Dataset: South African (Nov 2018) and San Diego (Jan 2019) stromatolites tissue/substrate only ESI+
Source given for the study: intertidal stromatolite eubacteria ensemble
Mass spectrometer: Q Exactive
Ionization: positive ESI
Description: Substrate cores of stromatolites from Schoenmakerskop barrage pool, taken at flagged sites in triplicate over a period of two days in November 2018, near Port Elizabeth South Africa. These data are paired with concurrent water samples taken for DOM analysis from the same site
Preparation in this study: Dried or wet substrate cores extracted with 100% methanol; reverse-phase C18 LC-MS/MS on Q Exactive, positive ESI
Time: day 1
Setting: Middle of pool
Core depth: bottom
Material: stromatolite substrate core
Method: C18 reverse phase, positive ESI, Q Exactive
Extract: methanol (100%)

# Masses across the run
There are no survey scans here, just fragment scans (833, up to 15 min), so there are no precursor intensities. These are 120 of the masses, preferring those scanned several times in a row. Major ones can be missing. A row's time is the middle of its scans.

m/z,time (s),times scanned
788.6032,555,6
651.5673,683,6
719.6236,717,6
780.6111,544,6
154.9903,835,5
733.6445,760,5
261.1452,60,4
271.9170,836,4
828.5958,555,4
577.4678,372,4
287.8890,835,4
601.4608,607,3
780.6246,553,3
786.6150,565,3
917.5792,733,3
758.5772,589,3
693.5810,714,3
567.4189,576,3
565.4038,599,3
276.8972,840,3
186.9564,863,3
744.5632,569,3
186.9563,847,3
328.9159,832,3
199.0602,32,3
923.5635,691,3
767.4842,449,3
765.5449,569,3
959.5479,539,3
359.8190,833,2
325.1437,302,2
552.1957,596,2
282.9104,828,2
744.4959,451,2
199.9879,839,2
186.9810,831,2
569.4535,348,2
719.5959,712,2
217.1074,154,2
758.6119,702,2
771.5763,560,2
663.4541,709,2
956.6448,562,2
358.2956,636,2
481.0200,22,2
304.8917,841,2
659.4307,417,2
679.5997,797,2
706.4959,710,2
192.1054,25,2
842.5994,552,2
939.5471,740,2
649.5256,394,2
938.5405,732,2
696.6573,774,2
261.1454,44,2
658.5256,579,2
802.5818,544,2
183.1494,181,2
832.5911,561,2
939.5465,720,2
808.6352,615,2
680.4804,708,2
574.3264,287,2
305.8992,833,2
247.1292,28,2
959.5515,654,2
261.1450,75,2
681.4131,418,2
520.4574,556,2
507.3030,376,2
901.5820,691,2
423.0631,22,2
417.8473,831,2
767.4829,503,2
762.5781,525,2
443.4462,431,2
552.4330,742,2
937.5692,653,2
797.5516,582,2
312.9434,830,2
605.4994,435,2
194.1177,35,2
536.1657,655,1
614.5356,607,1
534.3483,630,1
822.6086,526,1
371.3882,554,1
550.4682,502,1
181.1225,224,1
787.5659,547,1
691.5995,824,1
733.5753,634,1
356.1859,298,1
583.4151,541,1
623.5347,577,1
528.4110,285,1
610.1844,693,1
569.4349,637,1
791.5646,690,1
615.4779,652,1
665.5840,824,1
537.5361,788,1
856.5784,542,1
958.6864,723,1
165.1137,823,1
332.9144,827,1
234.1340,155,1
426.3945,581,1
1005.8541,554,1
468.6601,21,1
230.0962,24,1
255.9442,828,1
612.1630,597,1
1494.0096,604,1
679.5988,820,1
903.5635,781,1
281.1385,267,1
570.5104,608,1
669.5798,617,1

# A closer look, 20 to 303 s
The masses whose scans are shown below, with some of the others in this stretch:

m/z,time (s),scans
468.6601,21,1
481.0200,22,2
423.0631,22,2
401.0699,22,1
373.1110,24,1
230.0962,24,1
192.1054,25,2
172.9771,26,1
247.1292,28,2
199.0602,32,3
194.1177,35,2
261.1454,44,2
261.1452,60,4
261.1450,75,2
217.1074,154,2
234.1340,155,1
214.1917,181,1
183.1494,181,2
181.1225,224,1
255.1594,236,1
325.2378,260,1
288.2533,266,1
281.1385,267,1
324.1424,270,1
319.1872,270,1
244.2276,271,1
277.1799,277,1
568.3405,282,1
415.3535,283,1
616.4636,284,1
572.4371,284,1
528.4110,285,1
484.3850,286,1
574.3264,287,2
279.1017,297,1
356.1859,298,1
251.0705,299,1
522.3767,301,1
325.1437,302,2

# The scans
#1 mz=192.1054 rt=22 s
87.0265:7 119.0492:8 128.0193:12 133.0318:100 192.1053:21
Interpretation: Ion formula C8H18NO2S+; adduct and structure open. Estimated probability 1.00.
Fragment ions:
  87.0265: C4H7S+
  133.0318: C5H9O2S+ (loss of C3H9N)
  192.1053: C8H18NO2S+ (precursor)

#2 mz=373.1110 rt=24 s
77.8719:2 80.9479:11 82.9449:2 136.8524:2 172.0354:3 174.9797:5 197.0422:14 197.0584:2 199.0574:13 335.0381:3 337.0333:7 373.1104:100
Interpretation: Ion formula C14H22NaO10+; adduct and structure open. Another ion of the same compound would help confirm this.

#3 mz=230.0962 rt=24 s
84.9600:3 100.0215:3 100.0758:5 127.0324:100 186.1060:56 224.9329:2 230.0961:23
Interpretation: Ion formula C9H16N3O2S+; adduct and structure open. Estimated probability 1.00. Class: Carboxylic acids and derivatives.
Fragment ions:
  100.0758: C5H10NO+
  127.0324: C5H7N2S+
  186.1060: C8H16N3S+ (loss of CO2)
  230.0961: C9H16N3O2S+ (precursor)

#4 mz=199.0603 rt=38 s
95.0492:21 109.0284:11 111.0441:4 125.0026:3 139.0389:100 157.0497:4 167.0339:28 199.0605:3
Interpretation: Ion C9H11O5+, likely [M+H]+ of C9H10O5; structure open. Estimated probability 0.88.
Fragment ions:
  95.0492: C6H7O+
  109.0284: C6H5O2+ (loss of C3H6O3)
  111.0441: C6H7O2+ (loss of C3H4O3)
  139.0389: C7H7O3+ (loss of C2H4O2)
  157.0497: C7H9O4+ (loss of C2H2O)
  167.0339: C8H7O4+ (loss of CH4O)
  199.0605: C9H11O5+ (precursor)

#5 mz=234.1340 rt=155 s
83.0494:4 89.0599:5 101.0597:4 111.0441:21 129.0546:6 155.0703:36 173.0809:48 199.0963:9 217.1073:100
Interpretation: Ion formula C10H20NO5+; adduct and structure open. Estimated probability 1.00.
Fragment ions:
  89.0599: C4H9O2+
  101.0597: C5H9O2+
  111.0441: C6H7O2+
  129.0546: C6H9O3+
  155.0703: C8H11O3+
  173.0809: C8H13O4+ (loss of C2H7NO)
  199.0963: C10H15O4+ (loss of H2O + NH3)
  217.1073: C10H17O5+ (loss of NH3)

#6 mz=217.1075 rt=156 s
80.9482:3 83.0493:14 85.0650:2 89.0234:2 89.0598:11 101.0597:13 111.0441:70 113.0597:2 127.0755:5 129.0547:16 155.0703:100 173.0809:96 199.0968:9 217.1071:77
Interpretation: Ion formula C10H17O5+; adduct and structure open. Estimated probability 0.99.
Fragment ions:
  83.0493: C5H7O+
  89.0598: C4H9O2+
  101.0597: C5H9O2+
  111.0441: C6H7O2+
  127.0755: C7H11O2+ (loss of C3H6O3)
  129.0547: C6H9O3+ (loss of C4H8O2)
  155.0703: C8H11O3+ (loss of C2H6O2)
  173.0809: C8H13O4+ (loss of C2H4O)
  199.0968: C10H15O4+ (loss of H2O)
  217.1071: C10H17O5+ (precursor)

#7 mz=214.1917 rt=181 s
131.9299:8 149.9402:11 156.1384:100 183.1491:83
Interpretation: Best ion formula, uncertain: C11H24N3O+. Estimated probability 0.72.
Fragment ions:
  156.1384: C9H18NO+ (loss of C2H6N2)
  183.1491: C10H19N2O+ (loss of CH5N)

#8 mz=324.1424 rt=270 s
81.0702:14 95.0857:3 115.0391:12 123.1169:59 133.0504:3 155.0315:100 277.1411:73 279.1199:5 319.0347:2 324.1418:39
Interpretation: Ion C14H23NNaO6+, likely [M+Na]+ of C14H23NO6; structure open. Estimated probability 0.97. Class: Fatty Acyls.
Fragment ions:
  81.0702: C6H9+
  115.0391: C5H7O3+
  123.1169: C9H15+
  155.0315: C5H8NaO4+
  279.1199: C13H20NaO5+ (loss of CH3NO)
  324.1418: C14H23NNaO6+ (precursor)

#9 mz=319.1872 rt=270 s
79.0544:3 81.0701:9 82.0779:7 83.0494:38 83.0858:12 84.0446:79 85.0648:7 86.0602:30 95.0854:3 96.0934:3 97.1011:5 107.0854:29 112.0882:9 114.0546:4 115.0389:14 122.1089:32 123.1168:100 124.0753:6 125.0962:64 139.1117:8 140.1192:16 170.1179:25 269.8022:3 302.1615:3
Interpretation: Appears at about the same time as scan 8, and together they fit one molecule, C14H23NO6, as [M+Na]+ there and [M+NH4]+ here. From this scan alone: Candidate ion formulas, none certain: C14H27N2O6+, score 0.87. The first would be C14H26N2O6 as [M+H]+. Under C14H27N2O6+: fragment formulas: 170.1179 C9H16NO2+, 139.1117 C9H15O+, 125.0962 C8H13O+, 124.0753 C7H10NO+, 123.1168 C9H15+, 115.0389 C5H7O3+, 114.0546 C5H8NO2+, 107.0854 C8H11+, 97.1011 C7H13+, 86.0602 C4H8NO+, 85.0648 C5H9O+, 84.0446 C4H6NO+, 83.0858 C6H11+, 83.0494 C5H7O+, 81.0701 C6H9+.

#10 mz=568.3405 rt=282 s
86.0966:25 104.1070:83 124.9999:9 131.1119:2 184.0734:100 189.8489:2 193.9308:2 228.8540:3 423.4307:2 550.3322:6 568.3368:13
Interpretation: Lipid: LPC 22:6 (C30H50NO7P, [M+H]+).
Fragment ions:
  86.0966: C5H12N+
  104.1070: C5H14NO+
  124.9999: C2H6O4P+
  184.0734: C5H15NO4P+
  550.3322: C30H49NO6P+ (loss of H2O)
  568.3368: C30H51NO7P+ (precursor)

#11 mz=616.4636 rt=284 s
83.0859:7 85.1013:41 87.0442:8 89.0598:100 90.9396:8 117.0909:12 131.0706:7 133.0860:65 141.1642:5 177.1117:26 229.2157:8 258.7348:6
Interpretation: Tentatively CCCCCCCCCCOCCOCCOCCOCCOCCOCCOCCOCCOCCOCCO or a related isomer (C30H62O11, [M+NH4]+). Estimated probability 0.61.
Fragment ions:
  83.0859: C6H11+
  85.1013: C6H13+
  87.0442: C4H7O2+
  89.0598: C4H9O2+
  117.0909: C6H13O2+
  131.0706: C6H11O3+
  133.0860: C6H13O3+
  141.1642: C10H21+
  177.1117: C8H17O4+
  229.2157: C14H29O2+

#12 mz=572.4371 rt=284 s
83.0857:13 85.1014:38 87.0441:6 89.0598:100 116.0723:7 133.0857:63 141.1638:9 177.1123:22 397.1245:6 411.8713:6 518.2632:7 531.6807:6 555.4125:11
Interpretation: Ion formula C28H62NO10+; adduct and structure open. Estimated probability 0.98. Class: Organooxygen compounds.
Fragment ions:
  83.0857: C6H11+
  85.1014: C6H13+
  87.0441: C4H7O2+
  89.0598: C4H9O2+
  133.0857: C6H13O3+
  141.1638: C10H21+
  177.1123: C8H17O4+
  555.4125: C28H59O10+ (loss of NH3)

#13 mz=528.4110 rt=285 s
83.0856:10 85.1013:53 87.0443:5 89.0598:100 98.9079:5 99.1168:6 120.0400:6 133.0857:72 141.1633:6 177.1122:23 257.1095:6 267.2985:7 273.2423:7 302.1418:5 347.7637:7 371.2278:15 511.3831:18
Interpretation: Tentatively CCCCCCCCCCOCCOCCOCCOCCOCCOCCOCCOCCO or a related isomer (C26H54O9, [M+NH4]+). Estimated probability 0.68. Class: Organooxygen compounds.
Fragment ions:
  83.0856: C6H11+
  85.1013: C6H13+
  87.0443: C4H7O2+
  89.0598: C4H9O2+
  99.1168: C7H15+
  133.0857: C6H13O3+
  141.1633: C10H21+
  177.1122: C8H17O4+
  273.2423: C16H33O3+
  371.2278: C16H35O9+
  511.3831: C26H55O9+ (loss of NH3)

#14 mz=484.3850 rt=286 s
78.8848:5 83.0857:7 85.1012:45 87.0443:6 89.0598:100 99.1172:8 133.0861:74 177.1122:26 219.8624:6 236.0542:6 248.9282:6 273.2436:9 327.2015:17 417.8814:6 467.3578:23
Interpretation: Tentatively CCCCCCCCCCOCCOCCOCCOCCOCCOCCOCCO or a related isomer (C24H50O8, [M+NH4]+). Estimated probability 0.64. Class: Organooxygen compounds.
Fragment ions:
  83.0857: C6H11+
  85.1012: C6H13+
  87.0443: C4H7O2+
  89.0598: C4H9O2+
  99.1172: C7H15+
  133.0861: C6H13O3+
  177.1122: C8H17O4+
  327.2015: C14H31O8+
  467.3578: C24H51O8+ (loss of NH3)

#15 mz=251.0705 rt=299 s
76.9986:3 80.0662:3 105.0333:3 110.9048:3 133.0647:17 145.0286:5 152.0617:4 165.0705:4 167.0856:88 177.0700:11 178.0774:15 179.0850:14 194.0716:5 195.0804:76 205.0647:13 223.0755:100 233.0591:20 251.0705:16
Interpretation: Ion formula C16H11O3+; adduct and structure open. Estimated probability 1.00.
Fragment ions:
  145.0286: C9H5O2+
  167.0856: C13H11+ (loss of C3O3)
  177.0700: C14H9+ (loss of C2H2O3)
  178.0774: C14H10+•
  179.0850: C14H11+ (loss of C2O3)
  195.0804: C14H11O+ (loss of C2O2)
  205.0647: C15H9O+ (loss of CH2O2)
  223.0755: C15H11O2+ (loss of CO)
  233.0591: C16H9O2+ (loss of H2O)
  251.0705: C16H11O3+ (precursor)

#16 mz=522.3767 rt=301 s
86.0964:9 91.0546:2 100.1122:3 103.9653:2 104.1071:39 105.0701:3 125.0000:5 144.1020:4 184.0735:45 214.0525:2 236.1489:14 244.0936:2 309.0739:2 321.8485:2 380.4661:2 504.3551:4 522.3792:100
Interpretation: [M+H]+ of LDGTS 20:4, C30H51NO6 (rule-based lipid annotation).
Fragment ions:
  91.0546: C7H7+
  100.1122: C6H14N+
  105.0701: C8H9+
  144.1020: C7H14NO2+
  236.1489: C10H22NO5+
  522.3792: C30H52NO6+ (precursor)

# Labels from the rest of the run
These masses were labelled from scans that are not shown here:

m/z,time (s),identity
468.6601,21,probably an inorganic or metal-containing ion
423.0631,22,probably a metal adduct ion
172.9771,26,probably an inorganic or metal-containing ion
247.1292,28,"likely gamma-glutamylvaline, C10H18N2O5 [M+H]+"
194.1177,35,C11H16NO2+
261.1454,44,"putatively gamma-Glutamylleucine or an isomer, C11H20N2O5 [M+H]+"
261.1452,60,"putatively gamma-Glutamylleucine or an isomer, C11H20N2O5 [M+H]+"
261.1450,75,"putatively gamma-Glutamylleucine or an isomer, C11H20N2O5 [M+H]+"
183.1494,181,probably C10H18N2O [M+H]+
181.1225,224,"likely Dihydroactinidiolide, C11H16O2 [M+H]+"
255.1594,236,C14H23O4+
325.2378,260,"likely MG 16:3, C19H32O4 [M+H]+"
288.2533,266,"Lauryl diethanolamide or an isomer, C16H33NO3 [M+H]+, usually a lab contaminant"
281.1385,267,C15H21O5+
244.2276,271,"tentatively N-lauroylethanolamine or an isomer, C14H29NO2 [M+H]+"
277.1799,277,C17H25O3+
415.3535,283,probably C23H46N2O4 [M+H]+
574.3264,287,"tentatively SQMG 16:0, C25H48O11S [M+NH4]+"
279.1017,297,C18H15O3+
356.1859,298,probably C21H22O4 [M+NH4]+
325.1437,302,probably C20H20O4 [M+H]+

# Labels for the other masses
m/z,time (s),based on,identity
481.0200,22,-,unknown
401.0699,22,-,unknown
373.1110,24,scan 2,probably C14H22NaO10+
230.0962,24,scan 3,C9H16N3O2S+
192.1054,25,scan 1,C8H18NO2S+
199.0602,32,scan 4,probably C9H10O5 [M+H]+
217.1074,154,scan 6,C10H17O5+
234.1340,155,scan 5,C10H20NO5+
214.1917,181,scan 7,tentatively C11H24N3O+
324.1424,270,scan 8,probably C14H23NO6 [M+Na]+
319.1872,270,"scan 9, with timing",probably [M+NH4]+ of the molecule that gives 324.1424 (C14H23NO6)
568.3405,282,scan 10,"LPC 22:6, C30H50NO7P [M+H]+"
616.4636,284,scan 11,"tentatively CCCCCCCCCCOCCOCCOCCOCCOCCOCCOCCOCCOCCOCCO or an isomer, C30H62O11 [M+NH4]+, usually a lab contaminant"
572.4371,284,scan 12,C28H62NO10+
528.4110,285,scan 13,"tentatively CCCCCCCCCCOCCOCCOCCOCCOCCOCCOCCOCCO or an isomer, C26H54O9 [M+NH4]+, usually a lab contaminant"
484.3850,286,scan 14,"tentatively CCCCCCCCCCOCCOCCOCCOCCOCCOCCOCCO or an isomer, C24H50O8 [M+NH4]+, usually a lab contaminant"
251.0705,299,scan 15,C16H11O3+
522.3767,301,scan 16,"LDGTS 20:4, C30H51NO6 [M+H]+"

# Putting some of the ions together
- At 270 s, 2 masses probably come from one molecule, C14H23NO6: 324.1424 [M+Na]+ and 319.1872 [M+NH4]+.